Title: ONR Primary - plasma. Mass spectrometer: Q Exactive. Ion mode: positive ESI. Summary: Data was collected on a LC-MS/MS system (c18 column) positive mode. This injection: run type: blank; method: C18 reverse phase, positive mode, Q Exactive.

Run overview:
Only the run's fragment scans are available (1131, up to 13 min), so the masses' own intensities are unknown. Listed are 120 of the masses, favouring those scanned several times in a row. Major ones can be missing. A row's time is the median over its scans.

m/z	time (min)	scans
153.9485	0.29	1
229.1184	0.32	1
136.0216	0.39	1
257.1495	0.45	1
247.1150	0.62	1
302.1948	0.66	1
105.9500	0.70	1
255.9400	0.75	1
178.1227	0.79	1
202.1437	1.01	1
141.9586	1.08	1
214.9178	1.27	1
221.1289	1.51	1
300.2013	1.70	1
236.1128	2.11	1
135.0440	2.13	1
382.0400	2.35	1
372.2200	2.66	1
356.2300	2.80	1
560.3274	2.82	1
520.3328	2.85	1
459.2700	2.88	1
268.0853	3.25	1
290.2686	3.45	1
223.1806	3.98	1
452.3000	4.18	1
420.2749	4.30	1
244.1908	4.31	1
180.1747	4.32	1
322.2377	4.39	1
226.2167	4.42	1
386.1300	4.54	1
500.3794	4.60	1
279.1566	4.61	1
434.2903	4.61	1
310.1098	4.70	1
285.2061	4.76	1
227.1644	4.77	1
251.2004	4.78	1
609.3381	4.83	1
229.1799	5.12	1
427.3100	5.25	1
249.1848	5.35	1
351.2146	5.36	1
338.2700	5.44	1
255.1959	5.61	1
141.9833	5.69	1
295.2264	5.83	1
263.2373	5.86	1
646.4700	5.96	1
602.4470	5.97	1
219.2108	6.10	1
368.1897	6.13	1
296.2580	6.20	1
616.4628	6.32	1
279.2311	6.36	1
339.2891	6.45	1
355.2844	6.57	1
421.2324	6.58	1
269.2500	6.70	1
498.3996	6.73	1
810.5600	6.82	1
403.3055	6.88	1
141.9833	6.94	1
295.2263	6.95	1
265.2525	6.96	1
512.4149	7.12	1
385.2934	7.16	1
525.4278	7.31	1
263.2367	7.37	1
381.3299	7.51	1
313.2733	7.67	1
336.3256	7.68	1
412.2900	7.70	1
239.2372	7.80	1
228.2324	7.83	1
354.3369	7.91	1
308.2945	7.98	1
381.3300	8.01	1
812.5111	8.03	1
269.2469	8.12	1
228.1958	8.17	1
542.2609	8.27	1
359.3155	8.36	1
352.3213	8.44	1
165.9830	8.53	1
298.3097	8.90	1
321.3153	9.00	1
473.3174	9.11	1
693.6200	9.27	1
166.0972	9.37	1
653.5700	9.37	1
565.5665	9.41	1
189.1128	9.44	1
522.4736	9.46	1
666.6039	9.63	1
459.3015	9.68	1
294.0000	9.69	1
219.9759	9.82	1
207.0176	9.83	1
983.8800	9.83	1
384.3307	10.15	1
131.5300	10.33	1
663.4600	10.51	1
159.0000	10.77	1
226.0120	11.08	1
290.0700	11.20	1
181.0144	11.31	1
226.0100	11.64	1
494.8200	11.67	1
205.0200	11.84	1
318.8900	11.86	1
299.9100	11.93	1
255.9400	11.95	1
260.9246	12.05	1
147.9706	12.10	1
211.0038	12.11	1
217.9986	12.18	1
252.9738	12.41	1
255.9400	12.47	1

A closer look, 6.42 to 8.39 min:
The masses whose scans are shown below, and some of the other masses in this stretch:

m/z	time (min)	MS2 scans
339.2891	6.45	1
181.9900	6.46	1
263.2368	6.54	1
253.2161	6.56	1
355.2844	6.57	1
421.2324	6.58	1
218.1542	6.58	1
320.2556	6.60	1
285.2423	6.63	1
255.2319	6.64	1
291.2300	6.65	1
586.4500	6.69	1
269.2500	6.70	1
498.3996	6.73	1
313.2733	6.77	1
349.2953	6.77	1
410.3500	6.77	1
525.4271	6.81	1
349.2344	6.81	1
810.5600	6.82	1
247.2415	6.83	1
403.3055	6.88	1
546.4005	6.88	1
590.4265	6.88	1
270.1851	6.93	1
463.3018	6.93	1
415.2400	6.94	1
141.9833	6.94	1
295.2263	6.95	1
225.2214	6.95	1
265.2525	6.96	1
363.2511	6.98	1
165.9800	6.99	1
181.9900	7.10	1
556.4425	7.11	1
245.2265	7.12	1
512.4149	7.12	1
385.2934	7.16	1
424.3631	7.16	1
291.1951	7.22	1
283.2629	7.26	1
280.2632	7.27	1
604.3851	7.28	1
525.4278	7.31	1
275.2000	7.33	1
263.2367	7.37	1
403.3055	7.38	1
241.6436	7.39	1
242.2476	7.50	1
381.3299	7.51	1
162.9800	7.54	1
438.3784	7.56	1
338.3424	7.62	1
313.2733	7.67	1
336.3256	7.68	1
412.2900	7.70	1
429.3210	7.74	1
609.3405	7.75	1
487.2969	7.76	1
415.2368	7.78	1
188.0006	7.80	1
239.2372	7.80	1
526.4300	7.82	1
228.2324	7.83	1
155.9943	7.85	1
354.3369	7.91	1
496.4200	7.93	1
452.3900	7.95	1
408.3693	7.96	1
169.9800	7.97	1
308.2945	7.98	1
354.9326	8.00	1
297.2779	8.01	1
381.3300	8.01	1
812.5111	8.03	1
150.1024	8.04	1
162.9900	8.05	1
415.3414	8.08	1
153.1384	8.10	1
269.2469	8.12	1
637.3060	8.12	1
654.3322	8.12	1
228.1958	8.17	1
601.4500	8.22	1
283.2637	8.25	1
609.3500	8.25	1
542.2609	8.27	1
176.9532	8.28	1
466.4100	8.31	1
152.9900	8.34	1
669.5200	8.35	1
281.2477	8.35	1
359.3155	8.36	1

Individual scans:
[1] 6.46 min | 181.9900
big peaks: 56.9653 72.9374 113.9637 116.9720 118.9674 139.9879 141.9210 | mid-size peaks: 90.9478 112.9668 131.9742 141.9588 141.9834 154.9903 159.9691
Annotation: Reads as inorganic or metal-containing ion.

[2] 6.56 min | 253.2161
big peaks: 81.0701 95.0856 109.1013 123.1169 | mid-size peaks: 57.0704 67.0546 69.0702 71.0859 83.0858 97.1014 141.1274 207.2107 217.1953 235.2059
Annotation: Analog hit: 8-hydroxy-8-(3-octyloxiran-2-yl)octanoic acid | CCCCCCCCC1OC1C(O)CCCCCCC(=O)O | [M+H-2H2O]+ | delta -26.0157 | -C2H2. Ion formula C16H29O2+. The link is tentative.
Assigned peaks:
- 57.0704 = C4H9+
- 67.0546 = C5H7+
- 69.0702 = C5H9+
- 71.0859 = C5H11+
- 81.0701 = C6H9+
- 83.0858 = C6H11+
- 95.0856 = C7H11+
- 97.1014 = C7H13+
- 109.1013 = C8H13+
- 123.1169 = C9H15+
- 141.1274 = C9H17O+
- 207.2107 = C15H27+
- 217.1953 = C16H25+
- 235.2059 = C16H27O+

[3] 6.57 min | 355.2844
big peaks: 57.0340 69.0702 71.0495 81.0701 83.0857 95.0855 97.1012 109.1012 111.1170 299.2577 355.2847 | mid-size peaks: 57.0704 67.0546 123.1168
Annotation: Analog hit: MG 16:1 | [M+H-H2O]+ | delta +44.0262 | +C2H4O. Ion formula C21H39O4+. The scaffold is a hypothesis.
Assigned peaks:
- 57.0340 = C3H5O+
- 57.0704 = C4H9+
- 67.0546 = C5H7+
- 69.0702 = C5H9+
- 71.0495 = C4H7O+
- 81.0701 = C6H9+
- 83.0857 = C6H11+
- 95.0855 = C7H11+
- 97.1012 = C7H13+
- 109.1012 = C8H13+
- 111.1170 = C8H15+
- 123.1168 = C9H15+
- 355.2847 = C21H39O4+ (precursor)

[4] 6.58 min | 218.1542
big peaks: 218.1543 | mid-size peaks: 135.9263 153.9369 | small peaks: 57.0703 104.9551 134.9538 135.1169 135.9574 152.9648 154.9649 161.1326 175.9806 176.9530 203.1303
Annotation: Composition C14H20NO+; not identified further. This scan alone may not settle the call.

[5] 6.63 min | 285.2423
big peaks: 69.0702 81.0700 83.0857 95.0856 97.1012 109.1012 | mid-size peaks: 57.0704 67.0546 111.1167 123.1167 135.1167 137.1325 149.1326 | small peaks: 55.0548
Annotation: Composition C17H33O3+; not identified further.
Assigned peaks:
- 55.0548 = C4H7+
- 57.0704 = C4H9+
- 67.0546 = C5H7+
- 69.0702 = C5H9+
- 81.0700 = C6H9+
- 83.0857 = C6H11+
- 95.0856 = C7H11+
- 97.1012 = C7H13+
- 109.1012 = C8H13+
- 111.1167 = C8H15+
- 123.1167 = C9H15+
- 135.1167 = C10H15+
- 137.1325 = C10H17+
- 149.1326 = C11H17+

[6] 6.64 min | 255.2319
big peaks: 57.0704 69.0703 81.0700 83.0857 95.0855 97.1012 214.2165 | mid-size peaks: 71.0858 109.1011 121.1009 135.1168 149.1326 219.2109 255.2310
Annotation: Composition C16H31O2+; not identified further.
Assigned peaks:
- 57.0704 = C4H9+
- 69.0703 = C5H9+
- 71.0858 = C5H11+
- 81.0700 = C6H9+
- 83.0857 = C6H11+
- 95.0855 = C7H11+
- 97.1012 = C7H13+
- 109.1011 = C8H13+
- 121.1009 = C9H13+
- 135.1168 = C10H15+
- 219.2109 = C16H27+
- 255.2310 = C16H31O2+ (precursor)

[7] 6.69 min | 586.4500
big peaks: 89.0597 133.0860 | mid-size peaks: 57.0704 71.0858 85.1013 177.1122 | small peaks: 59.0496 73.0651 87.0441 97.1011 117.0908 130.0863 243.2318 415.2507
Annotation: C29H64NO10+; most likely C29H60O10 as [M+NH4]+. No structure assigned.
Assigned peaks:
- 57.0704 = C4H9+
- 71.0858 = C5H11+
- 73.0651 = C4H9O+
- 85.1013 = C6H13+
- 87.0441 = C4H7O2+
- 89.0597 = C4H9O2+
- 97.1011 = C7H13+
- 117.0908 = C6H13O2+
- 133.0860 = C6H13O3+
- 177.1122 = C8H17O4+
- 243.2318 = C15H31O2+
Candidates for C29H60O10 [M+NH4]+, with the chance of each:
- CCCCCCCCCCCOCCOCCOCCOCCOCCOCCOCCOCCOCCO 58%
- not listed 42%

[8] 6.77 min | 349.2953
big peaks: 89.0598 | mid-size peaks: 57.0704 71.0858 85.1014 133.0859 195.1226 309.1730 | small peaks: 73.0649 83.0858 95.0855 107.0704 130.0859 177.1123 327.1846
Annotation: Likely 2-[2-[2-(2-undecoxyethoxy)ethoxy]ethoxy]ethanol, CCCCCCCCCCCOCCOCCOCCOCCO or a close isomer (C19H40O5, [M+H]+).
Assigned peaks:
- 57.0704 = C4H9+
- 71.0858 = C5H11+
- 85.1014 = C6H13+
- 195.1226 = C8H19O5+

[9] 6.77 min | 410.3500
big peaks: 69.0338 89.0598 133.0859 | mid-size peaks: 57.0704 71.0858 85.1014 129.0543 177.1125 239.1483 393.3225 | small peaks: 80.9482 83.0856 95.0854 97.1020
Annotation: [M+NH4]+ of C21H44O6; a weak lead is 2-[2-[2-[2-(2-undecoxyethoxy)ethoxy]ethoxy]ethoxy]ethanol, CCCCCCCCCCCOCCOCCOCCOCCOCCO or something close to it.
Assigned peaks:
- 57.0704 = C4H9+
- 69.0338 = C4H5O+
- 71.0858 = C5H11+
- 83.0856 = C6H11+
- 85.1014 = C6H13+
- 95.0854 = C7H11+
- 97.1020 = C7H13+
- 129.0543 = C6H9O3+
- 239.1483 = C10H23O6+
- 393.3225 = C21H45O6+

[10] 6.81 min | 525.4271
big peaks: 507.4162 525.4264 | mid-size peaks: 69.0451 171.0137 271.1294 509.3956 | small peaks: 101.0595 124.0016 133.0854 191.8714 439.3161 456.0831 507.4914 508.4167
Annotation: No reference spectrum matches. Tentative formulas, best first: C30H57N2O5+, score 0.73. If right, neutral C30H56N2O5, [M+H]+. If C30H57N2O5+: fragments: 509.3956 C29H53N2O5+, 507.4162 C30H55N2O4+, 439.3161 C24H43N2O5+, 271.1294 C12H19N2O5+, 101.0595 C5H9O2+, 69.0451 C3H5N2+. Neutral losses: H2O to 507.4162.

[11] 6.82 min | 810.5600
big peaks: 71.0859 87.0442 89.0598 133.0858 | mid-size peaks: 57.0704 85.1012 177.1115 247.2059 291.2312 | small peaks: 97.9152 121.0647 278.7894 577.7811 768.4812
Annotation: C41H80NO14+; most likely C41H76O14 as [M+NH4]+. No structure assigned.
Assigned peaks:
- 57.0704 = C4H9+
- 71.0859 = C5H11+
- 85.1012 = C6H13+
- 87.0442 = C4H7O2+
- 89.0598 = C4H9O2+
- 121.0647 = C8H9O+
- 133.0858 = C6H13O3+
- 177.1115 = C8H17O4+
- 247.2059 = C17H27O+
- 291.2312 = C19H31O2+
Candidates for C41H76O14 [M+NH4]+, with the chance of each:
- CCCCCCCCCc1ccc(OCCOCCOCCOCCOCCOCCOCCOCCOCCOCCOCCOCCOCCO)cc1 46%
- CCCCCCC(C)(C)c1ccc(OCCOCCOCCOCCOCCOCCOCCOCCOCCOCCOCCOCCOCCO)cc1 7%
- CCC(C)CCC(CC)c1ccc(OCCOCCOCCOCCOCCOCCOCCOCCOCCOCCOCCOCCOCCO)cc1 5%
- CCCCCC(C)(CC)c1ccc(OCCOCCOCCOCCOCCOCCOCCOCCOCCOCCOCCOCCOCCO)cc1 4%
- not listed 38%

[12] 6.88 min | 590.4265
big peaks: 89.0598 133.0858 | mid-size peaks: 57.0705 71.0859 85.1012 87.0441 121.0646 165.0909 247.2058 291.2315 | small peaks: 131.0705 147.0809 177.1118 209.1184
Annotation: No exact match. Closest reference: Nonoxynol-9, CCCCCCCCCc1ccc(OCCOCCOCCOCCOCCOCCOCCOCCOCCO)cc1 ([M+NH4]+ 634.4525), shifted by -44.0262 (-C2H4O). Likely C31H56O9, observed as [M+NH4]+.
Assigned peaks:
- 57.0705 = C4H9+
- 71.0859 = C5H11+
- 85.1012 = C6H13+
- 87.0441 = C4H7O2+
- 121.0646 = C8H9O+
- 131.0705 = C6H11O3+
- 147.0809 = C10H11O+
- 165.0909 = C10H13O2+
- 247.2058 = C17H27O+
- 291.2315 = C19H31O2+

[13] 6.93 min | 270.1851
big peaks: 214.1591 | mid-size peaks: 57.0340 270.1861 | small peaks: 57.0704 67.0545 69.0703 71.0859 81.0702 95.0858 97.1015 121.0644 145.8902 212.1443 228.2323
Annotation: C18H24NO+; most likely C18H23NO as [M+H]+. No structure assigned.
Assigned peaks:
- 57.0340 = C3H5O+
- 57.0704 = C4H9+
- 69.0703 = C5H9+
- 71.0859 = C5H11+
- 81.0702 = C6H9+
- 95.0858 = C7H11+
- 97.1015 = C7H13+
- 121.0644 = C8H9O+
- 212.1443 = C15H18N+
- 214.1591 = C15H20N+
- 270.1861 = C18H24NO+ (precursor)

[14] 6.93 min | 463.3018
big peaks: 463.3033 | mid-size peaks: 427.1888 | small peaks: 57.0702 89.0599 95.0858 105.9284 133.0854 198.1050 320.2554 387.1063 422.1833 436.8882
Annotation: Composition C25H44NaO6+; not identified further. This ion alone may not settle the call.
Assigned peaks:
- 57.0702 = C4H9+
- 95.0858 = C7H11+
- 198.1050 = C14H14O+•
- 463.3033 = C25H44NaO6+ (precursor)

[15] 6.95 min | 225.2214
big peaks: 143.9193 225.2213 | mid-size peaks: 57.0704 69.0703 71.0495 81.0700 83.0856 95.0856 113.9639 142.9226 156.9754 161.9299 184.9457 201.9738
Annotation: Best ion formula, uncertain: C15H29O+. Much of the strong signal is not assigned to this ion.

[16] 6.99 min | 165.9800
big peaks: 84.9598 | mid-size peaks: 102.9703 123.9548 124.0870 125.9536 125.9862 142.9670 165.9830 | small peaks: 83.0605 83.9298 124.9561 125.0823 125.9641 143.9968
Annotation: Reads as inorganic or metal-containing ion.

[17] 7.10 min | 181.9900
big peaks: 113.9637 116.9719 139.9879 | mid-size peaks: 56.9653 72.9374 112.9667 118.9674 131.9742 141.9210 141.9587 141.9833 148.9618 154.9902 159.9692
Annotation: Reads as inorganic or metal-containing ion.

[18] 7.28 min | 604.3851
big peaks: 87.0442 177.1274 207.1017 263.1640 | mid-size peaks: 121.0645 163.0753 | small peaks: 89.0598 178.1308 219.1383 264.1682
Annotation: [M+NH4]+ of C34H50O8, probably Cc1cc(CCC(=O)OCCOCCOCCOC(=O)CCc2cc(C)c(O)c(C(C)(C)C)c2)cc(C(C)(C)C)c1O.
Assigned peaks:
- 87.0442 = C4H7O2+
- 121.0645 = C8H9O+
- 163.0753 = C10H11O2+
- 177.1274 = C12H17O+ (piece *Cc1cc(C)c(O)c(C(C)(C)C)c1)
- 207.1017 = C12H15O3+
- 219.1383 = C14H19O2+ (piece *C(=O)CCc1cc(C)c(O)c(C(C)(C)C)c1)
- 263.1640 = C16H23O3+ (piece *CCOC(=O)CCc1cc(C)c(O)c(C(C)(C)C)c1)
Candidates for C34H50O8 [M+NH4]+, with the chance of each:
- Cc1cc(CCC(=O)OCCOCCOCCOC(=O)CCc2cc(C)c(O)c(C(C)(C)C)c2)cc(C(C)(C)C)c1O 85%
- not listed 15%

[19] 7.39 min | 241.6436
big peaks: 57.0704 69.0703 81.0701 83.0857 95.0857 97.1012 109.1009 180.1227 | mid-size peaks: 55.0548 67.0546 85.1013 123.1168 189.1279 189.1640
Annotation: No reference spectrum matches. No confident formula.

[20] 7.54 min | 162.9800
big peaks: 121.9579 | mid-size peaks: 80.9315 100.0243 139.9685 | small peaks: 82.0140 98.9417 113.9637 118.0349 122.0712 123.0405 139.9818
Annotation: Reads as inorganic or metal-containing ion. This scan alone may not settle the call.

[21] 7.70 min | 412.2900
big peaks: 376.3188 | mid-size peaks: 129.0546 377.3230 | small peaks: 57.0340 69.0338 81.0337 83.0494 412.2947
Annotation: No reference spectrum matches. No confident formula. Low-mass fragments fit 129.0546 C6H9O3+, 83.0494 C5H7O+, 81.0337 C5H5O+, 69.0338 C4H5O+.

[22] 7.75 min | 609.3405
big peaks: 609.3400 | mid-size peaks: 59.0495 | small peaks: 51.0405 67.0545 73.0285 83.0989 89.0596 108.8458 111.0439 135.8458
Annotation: [M+Na]+ of C34H50O8, probably Cc1cc(CCC(=O)OCCOCCOCCOC(=O)CCc2cc(C)c(O)c(C(C)(C)C)c2)cc(C(C)(C)C)c1O. This ion alone may not settle the call.
Assigned peaks:
- 59.0495 = C3H7O+
- 67.0545 = C5H7+
- 73.0285 = C3H5O2+
- 111.0439 = C6H7O2+
- 609.3400 = C34H50NaO8+ (precursor)

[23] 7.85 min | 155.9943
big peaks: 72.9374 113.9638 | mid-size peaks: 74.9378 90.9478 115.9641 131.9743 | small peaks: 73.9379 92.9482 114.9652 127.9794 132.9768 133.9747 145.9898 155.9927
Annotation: Reads as inorganic or metal-containing ion.

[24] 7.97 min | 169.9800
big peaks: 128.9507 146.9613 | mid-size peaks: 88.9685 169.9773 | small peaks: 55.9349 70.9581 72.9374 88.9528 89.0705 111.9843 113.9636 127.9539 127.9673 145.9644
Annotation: Reads as inorganic or metal-containing ion.

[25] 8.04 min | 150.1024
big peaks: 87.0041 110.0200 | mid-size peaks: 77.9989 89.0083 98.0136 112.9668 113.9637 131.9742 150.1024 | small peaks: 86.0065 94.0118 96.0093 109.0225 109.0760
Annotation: Best ion formula, uncertain: C8H12N3+. This spectrum alone may not be enough to confirm it. Much of the strong signal is not assigned to this ion.

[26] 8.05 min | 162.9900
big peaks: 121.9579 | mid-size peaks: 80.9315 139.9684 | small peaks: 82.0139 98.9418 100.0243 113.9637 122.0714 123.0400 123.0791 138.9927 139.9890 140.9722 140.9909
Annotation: Reads as inorganic or metal-containing ion.

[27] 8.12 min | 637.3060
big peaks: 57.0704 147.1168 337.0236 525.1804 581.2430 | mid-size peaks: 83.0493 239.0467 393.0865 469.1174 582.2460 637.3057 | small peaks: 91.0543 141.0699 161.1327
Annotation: Best ion formula, uncertain: C33H51O8P2+.
Assigned peaks:
- 57.0704 = C4H9+
- 83.0493 = C5H7O+
- 91.0543 = C7H7+
- 141.0699 = C11H9+
- 147.1168 = C11H15+
- 161.1327 = C12H17+
- 239.0467 = C11H12O4P+
- 337.0236 = C11H15O8P2+
- 393.0865 = C15H23O8P2+
- 469.1174 = C21H27O8P2+
- 525.1804 = C25H35O8P2+
- 581.2430 = C29H43O8P2+
- 637.3057 = C33H51O8P2+ (precursor)
Candidates for C33H50O8P2 [M+H]+, with the chance of each:
- CC(C)(C)c1ccc(OP2(=O)OCC3(CO2)COP(=O)(Oc2ccc(C(C)(C)C)cc2C(C)(C)C)OC3)c(C(C)(C)C)c1 49%
- not listed 51%

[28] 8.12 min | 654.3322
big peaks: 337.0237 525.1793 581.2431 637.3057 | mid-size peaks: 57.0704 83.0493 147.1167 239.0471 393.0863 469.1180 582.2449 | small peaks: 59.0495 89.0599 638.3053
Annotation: [M+NH4]+ of C33H50O8P2; best candidate, uncertain: CC(C)(C)c1ccc(OP2(=O)OCC3(CO2)COP(=O)(Oc2ccc(C(C)(C)C)cc2C(C)(C)C)OC3)c(C(C)(C)C)c1.
Assigned peaks:
- 57.0704 = C4H9+
- 59.0495 = C3H7O+
- 83.0493 = C5H7O+
- 147.1167 = C11H15+
- 239.0471 = C11H12O4P+
- 337.0237 = C11H15O8P2+
- 393.0863 = C15H23O8P2+
- 469.1180 = C21H27O8P2+
- 525.1793 = C25H35O8P2+
- 581.2431 = C29H43O8P2+
- 637.3057 = C33H51O8P2+
Candidates for C33H50O8P2 [M+NH4]+, with the chance of each:
- CC(C)(C)c1ccc(OP2(=O)OCC3(CO2)COP(=O)(Oc2ccc(C(C)(C)C)cc2C(C)(C)C)OC3)c(C(C)(C)C)c1 64%
- not listed 36%

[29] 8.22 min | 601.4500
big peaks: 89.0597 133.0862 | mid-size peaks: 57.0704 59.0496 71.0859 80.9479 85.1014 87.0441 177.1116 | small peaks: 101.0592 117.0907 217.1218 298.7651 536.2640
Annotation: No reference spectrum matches. No confident formula. Low-mass fragments fit 133.0862 C6H13O3+, 89.0597 C4H9O2+, 87.0441 C4H7O2+, 85.1014 C6H13+, 71.0859 C5H11+, 59.0496 C3H7O+, 57.0704 C4H9+.

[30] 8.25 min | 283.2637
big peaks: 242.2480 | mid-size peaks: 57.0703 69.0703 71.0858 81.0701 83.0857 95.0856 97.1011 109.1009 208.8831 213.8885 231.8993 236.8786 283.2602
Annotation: Composition C18H35O2+; not identified further.

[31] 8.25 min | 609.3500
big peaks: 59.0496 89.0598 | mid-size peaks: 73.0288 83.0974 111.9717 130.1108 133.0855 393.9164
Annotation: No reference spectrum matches. Tentative formulas, best first: C28H54N2O10P+, score 0.14. Low-mass fragments fit 89.0598 C4H9O2+, 73.0288 C3H5O2+, 59.0496 C3H7O+.

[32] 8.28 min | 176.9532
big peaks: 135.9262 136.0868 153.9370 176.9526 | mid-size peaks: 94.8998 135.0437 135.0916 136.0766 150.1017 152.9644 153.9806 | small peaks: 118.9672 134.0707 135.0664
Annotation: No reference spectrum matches. No confident formula.

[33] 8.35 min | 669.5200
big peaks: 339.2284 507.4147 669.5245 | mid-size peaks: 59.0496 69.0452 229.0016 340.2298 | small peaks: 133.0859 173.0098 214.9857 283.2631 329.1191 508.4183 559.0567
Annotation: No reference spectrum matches. No confident formula. Low-mass fragments fit 133.0859 C6H13O3+, 69.0452 C3H5N2+, 59.0496 C3H7O+.

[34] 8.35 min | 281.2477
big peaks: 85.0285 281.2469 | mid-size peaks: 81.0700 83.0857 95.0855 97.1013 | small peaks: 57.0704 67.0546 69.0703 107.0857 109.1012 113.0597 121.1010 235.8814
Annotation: C18H33O2+; most likely C18H32O2 as [M+H]+. No structure assigned.
Assigned peaks:
- 57.0704 = C4H9+
- 67.0546 = C5H7+
- 69.0703 = C5H9+
- 81.0700 = C6H9+
- 83.0857 = C6H11+
- 85.0285 = C4H5O2+
- 95.0855 = C7H11+
- 97.1013 = C7H13+
- 107.0857 = C8H11+
- 109.1012 = C8H13+
- 113.0597 = C6H9O2+
- 121.1010 = C9H13+
- 281.2469 = C18H33O2+ (precursor)
Candidates for C18H32O2 [M+H]+, with the chance of each:
- CCCCCCCCCCCCC1CC(=O)C=C(C)O1 (in silico) 13%
- 5,5-dihexylcyclohexane-1,3-dione, CCCCCCC1(CCCCCC)CC(=O)CC(=O)C1 7%
- not listed 80%

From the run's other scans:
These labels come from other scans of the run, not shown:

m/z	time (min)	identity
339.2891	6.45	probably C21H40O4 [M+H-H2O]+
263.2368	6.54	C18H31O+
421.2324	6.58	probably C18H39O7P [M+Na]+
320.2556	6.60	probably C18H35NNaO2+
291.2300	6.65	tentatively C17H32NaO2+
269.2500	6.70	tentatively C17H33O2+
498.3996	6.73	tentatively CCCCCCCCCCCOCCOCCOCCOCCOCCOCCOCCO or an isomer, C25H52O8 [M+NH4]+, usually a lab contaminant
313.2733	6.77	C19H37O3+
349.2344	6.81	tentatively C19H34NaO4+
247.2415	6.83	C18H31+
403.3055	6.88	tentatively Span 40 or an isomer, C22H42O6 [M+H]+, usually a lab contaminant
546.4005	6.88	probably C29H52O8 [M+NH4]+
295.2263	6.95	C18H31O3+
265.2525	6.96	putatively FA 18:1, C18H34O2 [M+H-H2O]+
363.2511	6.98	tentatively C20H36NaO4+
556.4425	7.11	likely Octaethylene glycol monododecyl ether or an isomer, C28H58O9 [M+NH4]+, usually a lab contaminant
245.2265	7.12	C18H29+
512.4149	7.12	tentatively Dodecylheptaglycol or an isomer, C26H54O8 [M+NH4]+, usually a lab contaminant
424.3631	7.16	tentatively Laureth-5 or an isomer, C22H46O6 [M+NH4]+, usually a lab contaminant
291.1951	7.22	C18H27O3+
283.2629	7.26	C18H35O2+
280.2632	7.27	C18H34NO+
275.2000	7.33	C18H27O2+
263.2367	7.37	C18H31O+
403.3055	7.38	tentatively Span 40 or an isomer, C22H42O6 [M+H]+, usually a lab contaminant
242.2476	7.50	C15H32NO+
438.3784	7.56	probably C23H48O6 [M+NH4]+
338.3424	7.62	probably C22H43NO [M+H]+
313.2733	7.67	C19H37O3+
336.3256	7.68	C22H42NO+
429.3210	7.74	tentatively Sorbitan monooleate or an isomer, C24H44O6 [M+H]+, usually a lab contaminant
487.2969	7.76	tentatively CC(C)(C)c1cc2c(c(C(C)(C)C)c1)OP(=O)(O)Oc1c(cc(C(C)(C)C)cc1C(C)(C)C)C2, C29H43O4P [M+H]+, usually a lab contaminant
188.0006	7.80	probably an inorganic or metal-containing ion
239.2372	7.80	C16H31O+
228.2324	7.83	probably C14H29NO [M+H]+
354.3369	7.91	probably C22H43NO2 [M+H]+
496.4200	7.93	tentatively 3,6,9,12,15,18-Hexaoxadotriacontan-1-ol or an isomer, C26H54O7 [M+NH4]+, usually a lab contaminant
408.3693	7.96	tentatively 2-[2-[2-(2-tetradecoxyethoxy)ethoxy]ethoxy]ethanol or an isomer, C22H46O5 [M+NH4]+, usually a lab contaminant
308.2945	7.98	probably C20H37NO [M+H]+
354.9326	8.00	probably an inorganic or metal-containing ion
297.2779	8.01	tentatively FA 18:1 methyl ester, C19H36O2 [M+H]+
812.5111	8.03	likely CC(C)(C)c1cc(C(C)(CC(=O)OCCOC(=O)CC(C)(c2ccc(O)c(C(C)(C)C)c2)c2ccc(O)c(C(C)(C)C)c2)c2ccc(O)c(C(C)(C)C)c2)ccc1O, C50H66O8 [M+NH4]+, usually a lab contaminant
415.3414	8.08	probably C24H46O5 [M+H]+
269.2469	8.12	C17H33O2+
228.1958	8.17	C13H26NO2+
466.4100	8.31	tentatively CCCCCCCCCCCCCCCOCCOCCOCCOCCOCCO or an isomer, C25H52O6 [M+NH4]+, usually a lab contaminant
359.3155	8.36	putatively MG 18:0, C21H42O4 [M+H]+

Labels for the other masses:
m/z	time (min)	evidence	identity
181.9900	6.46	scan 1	probably an inorganic or metal-containing ion
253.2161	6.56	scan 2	C16H29O2+
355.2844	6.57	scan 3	C21H39O4+
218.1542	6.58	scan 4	probably C14H20NO+
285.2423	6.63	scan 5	C17H33O3+
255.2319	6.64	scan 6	C16H31O2+
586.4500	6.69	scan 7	probably C29H60O10 [M+NH4]+
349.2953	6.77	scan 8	likely 2-[2-[2-(2-undecoxyethoxy)ethoxy]ethoxy]ethanol or an isomer, C19H40O5 [M+H]+, usually a lab contaminant
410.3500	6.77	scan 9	tentatively 2-[2-[2-[2-(2-undecoxyethoxy)ethoxy]ethoxy]ethoxy]ethanol or an isomer, C21H44O6 [M+NH4]+, usually a lab contaminant
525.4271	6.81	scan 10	unknown
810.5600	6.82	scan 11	probably C41H76O14 [M+NH4]+
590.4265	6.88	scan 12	probably C31H56O9 [M+NH4]+
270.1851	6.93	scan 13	probably C18H23NO [M+H]+
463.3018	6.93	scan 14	probably C25H44NaO6+
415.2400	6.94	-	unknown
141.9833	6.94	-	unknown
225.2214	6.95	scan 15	tentatively C15H29O+ (the spectrum may be mixed)
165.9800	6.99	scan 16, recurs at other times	probably an inorganic or metal-containing ion (perhaps background, or a peak's tail)
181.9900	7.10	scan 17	probably an inorganic or metal-containing ion
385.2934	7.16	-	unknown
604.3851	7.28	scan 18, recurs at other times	likely Cc1cc(CCC(=O)OCCOCCOCCOC(=O)CCc2cc(C)c(O)c(C(C)(C)C)c2)cc(C(C)(C)C)c1O, C34H50O8 [M+NH4]+, usually a lab contaminant (perhaps background, or a peak's tail)
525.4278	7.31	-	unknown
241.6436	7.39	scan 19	unknown
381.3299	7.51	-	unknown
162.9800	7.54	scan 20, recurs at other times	probably an inorganic or metal-containing ion (perhaps background, or a peak's tail)
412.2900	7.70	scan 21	unknown
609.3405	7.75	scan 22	likely Cc1cc(CCC(=O)OCCOCCOCCOC(=O)CCc2cc(C)c(O)c(C(C)(C)C)c2)cc(C(C)(C)C)c1O, C34H50O8 [M+Na]+, usually a lab contaminant
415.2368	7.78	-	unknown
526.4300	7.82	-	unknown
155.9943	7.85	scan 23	probably an inorganic or metal-containing ion
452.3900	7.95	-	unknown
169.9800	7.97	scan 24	probably an inorganic or metal-containing ion
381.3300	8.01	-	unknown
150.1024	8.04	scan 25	tentatively C8H12N3+ (the spectrum may be mixed)
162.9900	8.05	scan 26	probably an inorganic or metal-containing ion
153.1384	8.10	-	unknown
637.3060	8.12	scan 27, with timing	probably [M+H]+ of the molecule that gives 654.3322 (C33H50O8P2), usually a lab contaminant
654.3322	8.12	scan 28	tentatively CC(C)(C)c1ccc(OP2(=O)OCC3(CO2)COP(=O)(Oc2ccc(C(C)(C)C)cc2C(C)(C)C)OC3)c(C(C)(C)C)c1, C33H50O8P2 [M+NH4]+, usually a lab contaminant
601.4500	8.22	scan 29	unknown
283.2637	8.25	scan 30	probably C18H35O2+
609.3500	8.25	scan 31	unknown
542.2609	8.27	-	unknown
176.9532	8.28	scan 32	unknown
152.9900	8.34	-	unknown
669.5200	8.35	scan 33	unknown
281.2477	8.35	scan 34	probably C18H32O2 [M+H]+

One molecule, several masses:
- At 8.12 min, 2 masses probably come from one molecule, tentatively CC(C)(C)c1ccc(OP2(=O)OCC3(CO2)COP(=O)(Oc2ccc(C(C)(C)C)cc2C(C)(C)C)OC3)c(C(C)(C)C)c1 (C33H50O8P2), usually a lab contaminant: 654.3322 [M+NH4]+ and 637.3060 [M+H]+.